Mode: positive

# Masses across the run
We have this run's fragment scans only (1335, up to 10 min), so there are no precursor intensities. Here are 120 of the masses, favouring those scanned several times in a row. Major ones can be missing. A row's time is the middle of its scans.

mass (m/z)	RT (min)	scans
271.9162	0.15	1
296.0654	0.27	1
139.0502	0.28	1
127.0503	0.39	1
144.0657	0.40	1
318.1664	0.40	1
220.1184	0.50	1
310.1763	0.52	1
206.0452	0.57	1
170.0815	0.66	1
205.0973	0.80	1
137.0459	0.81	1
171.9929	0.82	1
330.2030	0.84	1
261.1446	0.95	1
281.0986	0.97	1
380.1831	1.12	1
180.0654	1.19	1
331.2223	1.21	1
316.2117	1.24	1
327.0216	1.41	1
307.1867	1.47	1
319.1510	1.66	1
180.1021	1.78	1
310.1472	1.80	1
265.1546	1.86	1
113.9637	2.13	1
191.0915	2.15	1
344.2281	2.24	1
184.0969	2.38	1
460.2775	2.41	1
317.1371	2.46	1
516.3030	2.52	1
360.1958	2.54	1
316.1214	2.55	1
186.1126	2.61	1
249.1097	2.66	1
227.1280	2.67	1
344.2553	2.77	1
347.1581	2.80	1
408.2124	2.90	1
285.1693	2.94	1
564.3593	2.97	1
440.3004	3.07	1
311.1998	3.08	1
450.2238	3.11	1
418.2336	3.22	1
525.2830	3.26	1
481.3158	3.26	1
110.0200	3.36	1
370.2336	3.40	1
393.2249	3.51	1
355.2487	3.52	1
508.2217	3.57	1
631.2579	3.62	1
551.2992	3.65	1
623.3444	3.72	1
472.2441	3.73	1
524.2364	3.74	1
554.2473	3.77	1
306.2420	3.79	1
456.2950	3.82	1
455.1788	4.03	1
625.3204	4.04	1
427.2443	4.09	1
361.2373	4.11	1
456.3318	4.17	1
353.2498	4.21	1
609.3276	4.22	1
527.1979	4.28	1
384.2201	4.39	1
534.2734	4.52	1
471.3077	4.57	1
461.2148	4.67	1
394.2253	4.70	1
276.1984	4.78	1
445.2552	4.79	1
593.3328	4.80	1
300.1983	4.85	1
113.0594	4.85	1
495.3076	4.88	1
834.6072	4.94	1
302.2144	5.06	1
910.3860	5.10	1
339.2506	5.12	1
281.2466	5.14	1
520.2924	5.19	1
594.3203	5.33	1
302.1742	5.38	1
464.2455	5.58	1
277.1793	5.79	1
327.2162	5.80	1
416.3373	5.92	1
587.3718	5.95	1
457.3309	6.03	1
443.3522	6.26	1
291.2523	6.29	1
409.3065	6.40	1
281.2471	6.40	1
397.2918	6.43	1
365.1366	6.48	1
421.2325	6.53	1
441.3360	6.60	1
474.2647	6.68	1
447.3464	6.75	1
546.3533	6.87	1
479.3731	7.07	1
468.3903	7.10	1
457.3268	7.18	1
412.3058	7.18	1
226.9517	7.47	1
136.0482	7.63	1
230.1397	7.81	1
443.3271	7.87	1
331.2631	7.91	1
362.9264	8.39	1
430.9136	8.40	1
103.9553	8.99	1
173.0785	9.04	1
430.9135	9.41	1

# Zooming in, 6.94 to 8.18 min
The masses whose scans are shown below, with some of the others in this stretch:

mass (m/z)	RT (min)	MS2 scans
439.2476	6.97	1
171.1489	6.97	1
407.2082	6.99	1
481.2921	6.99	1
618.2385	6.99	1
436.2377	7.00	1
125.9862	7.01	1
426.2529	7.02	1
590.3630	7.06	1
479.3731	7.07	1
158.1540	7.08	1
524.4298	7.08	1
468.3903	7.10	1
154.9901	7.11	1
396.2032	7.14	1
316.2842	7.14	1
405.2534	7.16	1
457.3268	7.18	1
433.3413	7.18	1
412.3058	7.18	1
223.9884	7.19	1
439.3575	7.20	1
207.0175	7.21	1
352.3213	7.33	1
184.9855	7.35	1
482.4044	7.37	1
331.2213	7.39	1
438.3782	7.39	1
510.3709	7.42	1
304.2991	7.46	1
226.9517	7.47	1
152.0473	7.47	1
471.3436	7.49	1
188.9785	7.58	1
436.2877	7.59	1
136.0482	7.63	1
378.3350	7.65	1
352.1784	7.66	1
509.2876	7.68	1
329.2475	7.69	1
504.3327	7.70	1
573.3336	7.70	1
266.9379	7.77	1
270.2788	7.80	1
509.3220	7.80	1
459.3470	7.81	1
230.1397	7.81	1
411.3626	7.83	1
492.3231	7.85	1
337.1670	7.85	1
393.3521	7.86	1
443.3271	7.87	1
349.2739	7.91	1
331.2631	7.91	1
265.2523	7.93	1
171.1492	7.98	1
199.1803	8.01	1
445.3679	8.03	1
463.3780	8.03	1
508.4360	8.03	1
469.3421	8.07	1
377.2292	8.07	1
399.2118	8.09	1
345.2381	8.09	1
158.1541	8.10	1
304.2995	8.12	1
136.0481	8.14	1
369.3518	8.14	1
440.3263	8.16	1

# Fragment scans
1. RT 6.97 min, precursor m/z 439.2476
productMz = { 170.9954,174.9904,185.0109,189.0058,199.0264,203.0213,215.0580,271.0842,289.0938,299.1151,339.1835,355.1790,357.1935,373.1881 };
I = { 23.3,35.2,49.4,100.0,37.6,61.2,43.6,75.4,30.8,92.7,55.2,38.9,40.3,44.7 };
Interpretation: No annotation.

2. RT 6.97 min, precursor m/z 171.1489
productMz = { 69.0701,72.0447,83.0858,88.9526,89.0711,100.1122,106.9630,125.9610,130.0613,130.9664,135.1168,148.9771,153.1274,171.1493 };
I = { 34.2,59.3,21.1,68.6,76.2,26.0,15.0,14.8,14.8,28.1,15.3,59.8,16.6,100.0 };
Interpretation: The ion is C9H19N2O+.

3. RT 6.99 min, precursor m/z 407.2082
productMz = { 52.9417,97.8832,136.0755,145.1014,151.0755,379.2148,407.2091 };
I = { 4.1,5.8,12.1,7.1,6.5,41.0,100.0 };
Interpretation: Ion formula probably C23H27N4O3+. A better scan would help confirm this. Confidence 0.80.
Fragment ions:
  m/z 136.0755 C8H10NO+
  m/z 145.1014 C11H13+
  m/z 151.0755 C9H11O2+
  m/z 379.2148 C22H27N4O2+ (loss of CO)
  m/z 407.2091 C23H27N4O3+ precursor

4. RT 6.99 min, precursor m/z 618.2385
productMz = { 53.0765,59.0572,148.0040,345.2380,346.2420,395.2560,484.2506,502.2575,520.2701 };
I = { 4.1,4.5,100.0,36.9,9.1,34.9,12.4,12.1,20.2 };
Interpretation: Tentatively 3-Sulfocholyltaurine, CC(CCC(=O)NCCS(=O)(=O)O)C1CCC2C3C(O)CC4CC(OS(=O)(=O)O)CCC4(C)C3CC(O)C12C or a related isomer (C26H45NO10S2, [M+Na]+). Confidence 0.51. Class: Steroids and steroid derivatives.
Fragment ions:
  m/z 520.2701 C26H43NNaO6S+ (loss of H2O4S)
Possible structures for C26H45NO10S2 [M+Na]+ (probability):
  3-Sulfocholyltaurine, CC(CCC(=O)NCCS(=O)(=O)O)C1CCC2C3C(O)CC4CC(OS(=O)(=O)O)CCC4(C)C3CC(O)C12C, p=13%
  CC(CCC(=O)NCCS(=O)(=O)O)C1CCC2C3C(OS(=O)(=O)O)CC4CC(O)CCC4(C)C3CC(O)C12C, p=9%
  CC(CCC(=O)NCCS(=O)(=O)O)C1CCC2C3C(OS(=O)(=O)O)C(O)C4CC(O)CCC4(C)C3CCC12C, p=7%
  something else, p=71%

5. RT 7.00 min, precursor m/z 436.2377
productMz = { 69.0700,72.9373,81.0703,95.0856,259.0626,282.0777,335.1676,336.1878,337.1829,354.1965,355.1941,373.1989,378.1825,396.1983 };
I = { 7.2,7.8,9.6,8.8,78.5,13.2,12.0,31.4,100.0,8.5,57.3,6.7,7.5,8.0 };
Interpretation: Low-mass fragments fit 95.0856 C7H11+, 81.0703 C6H9+, 69.0700 C5H9+.

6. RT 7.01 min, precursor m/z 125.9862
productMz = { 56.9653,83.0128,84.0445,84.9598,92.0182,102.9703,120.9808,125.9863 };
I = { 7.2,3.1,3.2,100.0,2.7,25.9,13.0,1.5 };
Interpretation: Likely calcium adduct ion: CaC3H4NO2+. Confidence 0.65.

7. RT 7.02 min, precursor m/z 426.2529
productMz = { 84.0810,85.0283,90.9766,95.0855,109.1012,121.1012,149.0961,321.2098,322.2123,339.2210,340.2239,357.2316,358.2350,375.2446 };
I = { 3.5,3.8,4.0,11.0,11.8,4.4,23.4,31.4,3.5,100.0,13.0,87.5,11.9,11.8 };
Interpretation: Low-mass fragments fit 149.0961 C10H13O+, 109.1012 C8H13+, 95.0855 C7H11+.

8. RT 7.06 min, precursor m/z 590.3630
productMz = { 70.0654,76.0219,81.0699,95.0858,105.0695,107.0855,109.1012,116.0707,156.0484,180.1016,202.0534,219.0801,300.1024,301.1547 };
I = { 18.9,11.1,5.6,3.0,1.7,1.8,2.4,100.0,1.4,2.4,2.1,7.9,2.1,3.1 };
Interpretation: Ion formula probably C32H52N3O5S+. Confidence 0.79.
Fragment ions:
  m/z 70.0654 C4H8N+
  m/z 76.0219 C2H6NS+
  m/z 81.0699 C6H9+
  m/z 116.0707 C5H10NO2+

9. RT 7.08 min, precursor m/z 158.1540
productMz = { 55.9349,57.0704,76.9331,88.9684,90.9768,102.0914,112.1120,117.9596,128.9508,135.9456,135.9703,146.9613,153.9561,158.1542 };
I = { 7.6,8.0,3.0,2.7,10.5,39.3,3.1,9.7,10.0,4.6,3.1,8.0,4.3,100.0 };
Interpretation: C9H20NO+; most likely C9H19NO as [M+H]+. No structure assigned.

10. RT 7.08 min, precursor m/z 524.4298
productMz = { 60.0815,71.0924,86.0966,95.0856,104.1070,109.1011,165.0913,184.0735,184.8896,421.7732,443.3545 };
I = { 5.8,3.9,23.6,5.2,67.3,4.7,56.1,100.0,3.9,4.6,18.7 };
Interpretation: Low-mass fragments fit 104.1070 C5H14NO+, 95.0856 C7H11+, 86.0966 C5H12N+, 60.0815 C3H10N+.

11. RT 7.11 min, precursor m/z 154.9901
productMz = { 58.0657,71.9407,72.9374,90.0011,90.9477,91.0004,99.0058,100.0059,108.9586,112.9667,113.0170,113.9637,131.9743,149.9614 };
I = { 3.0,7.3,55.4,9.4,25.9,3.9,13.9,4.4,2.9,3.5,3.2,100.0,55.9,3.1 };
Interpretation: Likely inorganic or metal-containing ion. Confidence 0.80.

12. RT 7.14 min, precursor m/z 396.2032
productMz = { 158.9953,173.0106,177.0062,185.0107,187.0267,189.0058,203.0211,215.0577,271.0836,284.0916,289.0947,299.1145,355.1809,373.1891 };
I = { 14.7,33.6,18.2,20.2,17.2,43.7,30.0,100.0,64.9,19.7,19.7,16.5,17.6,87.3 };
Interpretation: Likely metal adduct ion. Confidence 0.60.

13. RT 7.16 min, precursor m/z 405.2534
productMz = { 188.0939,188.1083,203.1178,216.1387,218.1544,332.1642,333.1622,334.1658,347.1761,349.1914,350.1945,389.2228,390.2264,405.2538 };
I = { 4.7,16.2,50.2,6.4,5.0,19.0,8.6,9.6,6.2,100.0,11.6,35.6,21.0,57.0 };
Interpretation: Ion formula probably C26H33N2O2+. Confidence 0.64.
Fragment ions:
  m/z 203.1178 C12H15N2O+
  m/z 216.1387 C14H18NO+
  m/z 218.1544 C14H20NO+
  m/z 332.1642 C22H22NO2+ (loss of C4H11N)
  m/z 347.1761 C22H23N2O2+ (loss of C4H10)
  m/z 349.1914 C22H25N2O2+ (loss of C4H8)
  m/z 389.2228 C25H29N2O2+ (loss of CH4)
  m/z 405.2538 C26H33N2O2+ precursor
Possible structures for C26H32N2O2 [M+H]+ (probability):
  CCOc1ccc2c(c1)C(C)=CC(C)(C)N2c1cc(O)cc2c1NC(C)(C)C=C2C, p=17%
  something else, p=83%

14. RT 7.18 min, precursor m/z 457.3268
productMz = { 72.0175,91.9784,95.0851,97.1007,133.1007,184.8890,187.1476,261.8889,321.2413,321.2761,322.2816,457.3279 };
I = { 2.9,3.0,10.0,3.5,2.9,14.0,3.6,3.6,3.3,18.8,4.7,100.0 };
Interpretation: Low-mass fragments fit 133.1007 C10H13+, 97.1007 C7H13+, 95.0851 C7H11+.

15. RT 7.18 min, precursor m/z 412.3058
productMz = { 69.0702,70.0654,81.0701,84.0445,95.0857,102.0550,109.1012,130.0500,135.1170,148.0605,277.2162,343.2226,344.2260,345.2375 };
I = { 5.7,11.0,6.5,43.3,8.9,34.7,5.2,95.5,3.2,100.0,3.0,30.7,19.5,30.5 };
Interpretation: Tentatively the lipid FA 18:1 amide of glutamic acid (C23H41NO5, [M+H]+). Confidence 0.51.
Fragment ions:
  m/z 69.0702 C5H9+
  m/z 70.0654 C4H8N+
  m/z 81.0701 C6H9+
  m/z 84.0445 C4H6NO+
  m/z 95.0857 C7H11+
  m/z 102.0550 C4H8NO2+
  m/z 109.1012 C8H13+
  m/z 130.0500 C5H8NO3+
  m/z 148.0605 C5H10NO4+

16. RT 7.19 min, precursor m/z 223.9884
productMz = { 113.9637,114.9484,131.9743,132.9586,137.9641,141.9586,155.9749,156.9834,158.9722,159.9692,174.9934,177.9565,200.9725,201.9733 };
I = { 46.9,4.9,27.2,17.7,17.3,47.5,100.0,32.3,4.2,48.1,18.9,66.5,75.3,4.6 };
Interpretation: Likely inorganic or metal-containing ion. Confidence 0.80.

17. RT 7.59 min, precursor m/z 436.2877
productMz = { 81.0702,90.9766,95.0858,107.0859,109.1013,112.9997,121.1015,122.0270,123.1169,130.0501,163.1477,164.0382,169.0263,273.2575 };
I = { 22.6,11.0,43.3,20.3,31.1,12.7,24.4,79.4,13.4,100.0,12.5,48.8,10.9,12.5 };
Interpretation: C25H42NO3S+; most likely C25H41NO3S as [M+H]+. No structure assigned. Confidence 0.94. Class: Prenol lipids.
Fragment ions:
  m/z 81.0702 C6H9+
  m/z 95.0858 C7H11+
  m/z 107.0859 C8H11+
  m/z 109.1013 C8H13+
  m/z 121.1015 C9H13+
  m/z 122.0270 C3H8NO2S+
  m/z 123.1169 C9H15+
  m/z 130.0501 C5H8NO3+
  m/z 163.1477 C12H19+
  m/z 164.0382 C5H10NO3S+
  m/z 273.2575 C20H33+
Possible structures for C25H41NO3S [M+H]+ (probability):
  N-Acetyl-S-geranylgeranyl-cysteine, CC(=O)NC(CSCC=C(C)CCC=C(C)CCC=C(C)CCC=C(C)C)C(=O)O, p=48%
  CC(=O)NC(CSC(C=C(C)CCC=C(C)C)CC=C(C)CCC=C(C)C)C(=O)O, p=4%
  something else, p=48%

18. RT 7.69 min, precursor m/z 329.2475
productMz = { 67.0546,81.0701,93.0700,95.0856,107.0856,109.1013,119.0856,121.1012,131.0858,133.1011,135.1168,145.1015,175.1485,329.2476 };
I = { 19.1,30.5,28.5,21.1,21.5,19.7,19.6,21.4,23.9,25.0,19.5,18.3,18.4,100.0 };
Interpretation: The ion is C22H33O2+. Confidence 1.00. Class: Fatty Acyls.
Fragment ions:
  m/z 67.0546 C5H7+
  m/z 81.0701 C6H9+
  m/z 93.0700 C7H9+
  m/z 95.0856 C7H11+
  m/z 107.0856 C8H11+
  m/z 109.1013 C8H13+
  m/z 119.0856 C9H11+
  m/z 121.1012 C9H13+
  m/z 131.0858 C10H11+
  m/z 133.1011 C10H13+
  m/z 135.1168 C10H15+
  m/z 145.1015 C11H13+
  m/z 175.1485 C13H19+
  m/z 329.2476 C22H33O2+ precursor

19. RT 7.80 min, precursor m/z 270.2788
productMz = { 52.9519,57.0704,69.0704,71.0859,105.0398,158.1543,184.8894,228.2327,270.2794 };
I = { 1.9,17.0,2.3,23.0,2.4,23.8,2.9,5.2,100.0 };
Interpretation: C17H36NO+; most likely C17H35NO as [M+H]+. No structure assigned. Confidence 0.96.
Fragment ions:
  m/z 57.0704 C4H9+
  m/z 69.0704 C5H9+
  m/z 71.0859 C5H11+
  m/z 158.1543 C9H20NO+
  m/z 228.2327 C14H30NO+ (loss of C3H6)
  m/z 270.2794 C17H36NO+ precursor
Possible structures for C17H35NO [M+H]+ (probability):
  N,N-bis(2-ethylhexyl)formamide, CCCCC(CC)CN(C=O)CC(CC)CCCC, p=21%
  N,N-dioctylformamide, CCCCCCCCN(C=O)CCCCCCCC, p=6%
  N-octylnonanamide, CCCCCCCCNC(=O)CCCCCCCC, p=4%
  something else, p=69%

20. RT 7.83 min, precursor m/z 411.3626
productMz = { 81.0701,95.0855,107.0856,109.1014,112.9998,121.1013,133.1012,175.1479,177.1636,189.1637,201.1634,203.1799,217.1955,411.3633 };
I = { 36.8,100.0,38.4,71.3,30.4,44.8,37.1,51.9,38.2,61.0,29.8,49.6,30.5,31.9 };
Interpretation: The ion is C29H47O+. Confidence 1.00. Class: Prenol lipids.
Fragment ions:
  m/z 81.0701 C6H9+
  m/z 95.0855 C7H11+
  m/z 107.0856 C8H11+
  m/z 109.1014 C8H13+
  m/z 121.1013 C9H13+
  m/z 133.1012 C10H13+
  m/z 175.1479 C13H19+
  m/z 177.1636 C13H21+
  m/z 189.1637 C14H21+
  m/z 201.1634 C15H21+
  m/z 203.1799 C15H23+
  m/z 217.1955 C16H25+
  m/z 411.3633 C29H47O+ precursor

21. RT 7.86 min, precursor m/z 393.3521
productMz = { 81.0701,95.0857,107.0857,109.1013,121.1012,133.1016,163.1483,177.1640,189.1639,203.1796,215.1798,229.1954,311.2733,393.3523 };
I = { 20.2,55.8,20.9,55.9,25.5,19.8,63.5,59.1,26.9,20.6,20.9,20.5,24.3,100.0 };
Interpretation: The ion is C29H45+. Confidence 1.00.
Fragment ions:
  m/z 81.0701 C6H9+
  m/z 95.0857 C7H11+
  m/z 107.0857 C8H11+
  m/z 109.1013 C8H13+
  m/z 121.1012 C9H13+
  m/z 133.1016 C10H13+
  m/z 163.1483 C12H19+
  m/z 177.1640 C13H21+
  m/z 189.1639 C14H21+
  m/z 203.1796 C15H23+
  m/z 215.1798 C16H23+
  m/z 229.1954 C17H25+
  m/z 311.2733 C23H35+ (loss of C6H10)
  m/z 393.3523 C29H45+ precursor

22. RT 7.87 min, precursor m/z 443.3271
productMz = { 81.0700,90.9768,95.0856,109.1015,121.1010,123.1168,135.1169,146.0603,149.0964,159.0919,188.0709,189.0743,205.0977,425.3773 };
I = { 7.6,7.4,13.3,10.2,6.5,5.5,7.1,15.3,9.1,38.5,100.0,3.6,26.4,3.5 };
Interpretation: Tentative: C16:0 N-Acyl Tryptophan (C27H42N2O3, [M+H]+), CCCCCCCCCCCCCCCC(=O)NC(Cc1c[nH]c2ccccc12)C(=O)O, or a close isomer. Branching and double-bond position are not determined by this spectrum. Compound class: Carboxylic acids and derivatives.
Fragment ions:
  m/z 81.0700 C6H9+
  m/z 95.0856 C7H11+
  m/z 109.1015 C8H13+
  m/z 146.0603 C9H8NO+
  m/z 159.0919 C10H11N2+
  m/z 188.0709 C11H10NO2+
  m/z 205.0977 C11H13N2O2+

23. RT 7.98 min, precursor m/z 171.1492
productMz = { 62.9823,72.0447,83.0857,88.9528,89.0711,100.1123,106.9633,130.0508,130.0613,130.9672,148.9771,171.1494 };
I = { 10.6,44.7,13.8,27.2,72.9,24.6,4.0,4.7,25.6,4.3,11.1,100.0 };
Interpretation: C9H19N2O+; most likely C9H18N2O as [M+H]+. No structure assigned. Confidence 0.93.
Fragment ions:
  m/z 72.0447 C3H6NO+ (loss of C6H13N)
  m/z 83.0857 C6H11+ (loss of C3H8N2O)
  m/z 89.0711 C3H9N2O+ (loss of C6H10)
  m/z 100.1123 C6H14N+ (loss of C3H5NO)
  m/z 171.1494 C9H19N2O+ precursor

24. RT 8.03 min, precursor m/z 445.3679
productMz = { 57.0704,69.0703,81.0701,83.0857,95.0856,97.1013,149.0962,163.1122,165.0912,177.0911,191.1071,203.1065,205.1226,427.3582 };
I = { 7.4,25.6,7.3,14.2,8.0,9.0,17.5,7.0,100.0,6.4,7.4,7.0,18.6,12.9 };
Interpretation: The ion is C29H49O3+. Confidence 1.00. Class: Prenol lipids.
Fragment ions:
  m/z 57.0704 C4H9+
  m/z 69.0703 C5H9+
  m/z 81.0701 C6H9+
  m/z 83.0857 C6H11+
  m/z 95.0856 C7H11+
  m/z 97.1013 C7H13+
  m/z 149.0962 C10H13O+
  m/z 163.1122 C11H15O+
  m/z 165.0912 C10H13O2+
  m/z 177.0911 C11H13O2+
  m/z 191.1071 C12H15O2+
  m/z 203.1065 C13H15O2+
  m/z 205.1226 C13H17O2+
  m/z 427.3582 C29H47O2+ (loss of H2O)

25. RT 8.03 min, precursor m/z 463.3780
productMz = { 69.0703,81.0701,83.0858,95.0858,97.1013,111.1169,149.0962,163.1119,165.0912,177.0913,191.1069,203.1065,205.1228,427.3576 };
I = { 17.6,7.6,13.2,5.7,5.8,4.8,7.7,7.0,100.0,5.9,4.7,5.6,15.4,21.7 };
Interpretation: Tentatively Cc1c(C)c2c(c(C)c1O)CCC(C)(CCCC(C)CCCC(C)(O)CCCC(C)(C)O)O2 or a related isomer (C29H50O4, [M+H]+). Confidence 0.51. Class: Prenol lipids.
Fragment ions:
  m/z 69.0703 C5H9+
  m/z 81.0701 C6H9+
  m/z 83.0858 C6H11+
  m/z 95.0858 C7H11+
  m/z 97.1013 C7H13+
  m/z 111.1169 C8H15+
  m/z 149.0962 C10H13O+
  m/z 163.1119 C11H15O+
  m/z 165.0912 C10H13O2+
  m/z 177.0913 C11H13O2+
  m/z 191.1069 C12H15O2+
  m/z 203.1065 C13H15O2+
  m/z 205.1228 C13H17O2+
  m/z 427.3576 C29H47O2+ (loss of 2 H2O)
Possible structures for C29H50O4 [M+H]+ (probability):
  Cc1c(C)c2c(c(C)c1O)CCC(C)(CCCC(C)CCCC(C)(O)CCCC(C)(C)O)O2, p=15%
  Cc1c(C)c2c(c(C)c1O)CCC(C)(CCCC(C)CC(O)CC(C)CCCC(C)(C)O)O2, p=5%
  something else, p=80%

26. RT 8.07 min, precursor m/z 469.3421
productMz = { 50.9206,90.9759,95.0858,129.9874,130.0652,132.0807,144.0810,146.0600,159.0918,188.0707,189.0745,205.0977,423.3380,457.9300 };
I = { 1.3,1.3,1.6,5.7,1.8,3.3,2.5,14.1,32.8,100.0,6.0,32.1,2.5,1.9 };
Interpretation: The ion is C29H45N2O3+. Confidence 1.00. Class: Carboxylic acids and derivatives.
Fragment ions:
  m/z 146.0600 C9H8NO+
  m/z 159.0918 C10H11N2+
  m/z 188.0707 C11H10NO2+
  m/z 205.0977 C11H13N2O2+

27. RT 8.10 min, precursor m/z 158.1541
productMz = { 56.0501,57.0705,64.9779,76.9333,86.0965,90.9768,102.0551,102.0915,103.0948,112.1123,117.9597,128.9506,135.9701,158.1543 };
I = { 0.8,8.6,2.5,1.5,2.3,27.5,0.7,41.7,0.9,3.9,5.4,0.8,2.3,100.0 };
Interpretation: C9H20NO+; most likely C9H19NO as [M+H]+. No structure assigned. Confidence 0.90.
Fragment ions:
  m/z 57.0705 C4H9+
  m/z 86.0965 C5H12N+ (loss of C4H8O)
  m/z 102.0915 C5H12NO+ (loss of C4H8)
  m/z 112.1123 C7H14N+ (loss of C2H6O)
  m/z 158.1543 C9H20NO+ precursor

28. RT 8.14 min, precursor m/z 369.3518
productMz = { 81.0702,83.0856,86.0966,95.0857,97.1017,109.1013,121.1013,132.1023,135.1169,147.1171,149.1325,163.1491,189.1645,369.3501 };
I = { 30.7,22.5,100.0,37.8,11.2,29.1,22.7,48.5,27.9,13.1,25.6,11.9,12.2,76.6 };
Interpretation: Low-mass fragments fit 149.1325 C11H17+, 147.1171 C11H15+, 135.1169 C10H15+, 132.1023 C6H14NO2+, 121.1013 C9H13+, 109.1013 C8H13+, 97.1017 C7H13+, 95.0857 C7H11+, 86.0966 C5H12N+, 83.0856 C6H11+, 81.0702 C6H9+.

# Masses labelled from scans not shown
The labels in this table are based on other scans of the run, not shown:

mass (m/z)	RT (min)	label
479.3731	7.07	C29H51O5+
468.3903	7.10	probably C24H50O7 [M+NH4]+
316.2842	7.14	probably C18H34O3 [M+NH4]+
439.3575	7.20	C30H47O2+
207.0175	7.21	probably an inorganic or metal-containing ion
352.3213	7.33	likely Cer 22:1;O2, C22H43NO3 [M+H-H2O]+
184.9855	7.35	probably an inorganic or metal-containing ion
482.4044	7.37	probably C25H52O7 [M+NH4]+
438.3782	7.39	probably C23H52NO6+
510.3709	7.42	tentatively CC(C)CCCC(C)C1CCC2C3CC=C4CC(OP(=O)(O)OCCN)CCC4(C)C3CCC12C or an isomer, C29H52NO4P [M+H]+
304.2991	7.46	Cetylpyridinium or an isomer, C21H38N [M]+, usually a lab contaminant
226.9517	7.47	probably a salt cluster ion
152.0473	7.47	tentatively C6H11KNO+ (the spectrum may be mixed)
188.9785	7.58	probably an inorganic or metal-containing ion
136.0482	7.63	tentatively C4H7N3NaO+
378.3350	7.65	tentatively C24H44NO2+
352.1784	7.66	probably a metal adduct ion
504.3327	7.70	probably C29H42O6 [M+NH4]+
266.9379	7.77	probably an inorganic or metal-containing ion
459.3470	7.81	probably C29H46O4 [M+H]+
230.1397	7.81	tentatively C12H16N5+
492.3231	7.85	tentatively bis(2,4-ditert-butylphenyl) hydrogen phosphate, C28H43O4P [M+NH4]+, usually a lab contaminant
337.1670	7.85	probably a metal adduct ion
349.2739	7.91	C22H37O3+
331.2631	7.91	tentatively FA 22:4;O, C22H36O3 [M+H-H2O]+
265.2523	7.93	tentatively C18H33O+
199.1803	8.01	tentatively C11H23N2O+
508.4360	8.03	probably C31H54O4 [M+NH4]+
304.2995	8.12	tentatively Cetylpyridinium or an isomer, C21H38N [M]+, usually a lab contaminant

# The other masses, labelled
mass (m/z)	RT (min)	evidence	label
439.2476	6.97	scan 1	unassigned
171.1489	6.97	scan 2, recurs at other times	probably C9H19N2O+ (perhaps background, or a peak's tail)
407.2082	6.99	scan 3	tentatively C23H27N4O3+
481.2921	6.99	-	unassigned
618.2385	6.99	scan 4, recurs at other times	tentatively 3-Sulfocholyltaurine or an isomer, C26H45NO10S2 [M+Na]+ (perhaps background, or a peak's tail)
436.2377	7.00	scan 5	unassigned
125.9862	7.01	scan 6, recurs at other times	probably a calcium adduct ion (perhaps background, or a peak's tail)
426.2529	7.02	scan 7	unassigned
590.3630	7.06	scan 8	tentatively C32H52N3O5S+
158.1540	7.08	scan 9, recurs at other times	probably C9H19NO [M+H]+ (perhaps background, or a peak's tail)
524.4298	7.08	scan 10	unassigned
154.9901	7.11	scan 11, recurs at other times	probably an inorganic or metal-containing ion (perhaps background, or a peak's tail)
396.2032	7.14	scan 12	probably a metal adduct ion
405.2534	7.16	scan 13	tentatively C26H33N2O2+
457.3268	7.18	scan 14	unassigned
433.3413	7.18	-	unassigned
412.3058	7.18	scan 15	tentatively FA 18:1 amide of glutamic acid, C23H41NO5 [M+H]+
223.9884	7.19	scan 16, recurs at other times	probably an inorganic or metal-containing ion (perhaps background, or a peak's tail)
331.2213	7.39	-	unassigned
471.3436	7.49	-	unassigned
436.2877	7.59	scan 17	probably C25H41NO3S [M+H]+
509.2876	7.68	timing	probably [M+Na]+ of the molecule that gives 504.3327 (C29H42O6)
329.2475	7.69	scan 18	C22H33O2+
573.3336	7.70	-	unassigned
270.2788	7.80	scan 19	probably C17H35NO [M+H]+
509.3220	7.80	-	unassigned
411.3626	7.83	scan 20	C29H47O+
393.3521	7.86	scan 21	C29H45+
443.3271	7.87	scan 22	tentatively C16:0 N-Acyl Tryptophan or an isomer, C27H42N2O3 [M+H]+
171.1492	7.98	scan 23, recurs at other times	probably C9H18N2O [M+H]+ (perhaps background, or a peak's tail)
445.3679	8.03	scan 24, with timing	probably [M+H-H2O]+ of the molecule that gives 463.3780 (C29H50O4)
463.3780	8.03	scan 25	tentatively Cc1c(C)c2c(c(C)c1O)CCC(C)(CCCC(C)CCCC(C)(O)CCCC(C)(C)O)O2 or an isomer, C29H50O4 [M+H]+
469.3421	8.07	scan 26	C29H45N2O3+
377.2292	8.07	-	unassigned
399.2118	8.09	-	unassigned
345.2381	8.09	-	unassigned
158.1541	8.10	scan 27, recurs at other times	probably C9H19NO [M+H]+ (perhaps background, or a peak's tail)
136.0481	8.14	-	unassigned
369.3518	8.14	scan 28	unassigned
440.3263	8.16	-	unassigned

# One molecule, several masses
- At 7.70 min, 2 masses probably come from one molecule, C29H42O6: 504.3327 [M+NH4]+ and 509.2876 [M+Na]+.
- At 8.03 min, 2 masses probably come from one molecule, tentatively Cc1c(C)c2c(c(C)c1O)CCC(C)(CCCC(C)CCCC(C)(O)CCCC(C)(C)O)O2 or an isomer (C29H50O4): 463.3780 [M+H]+ and 445.3679 [M+H-H2O]+.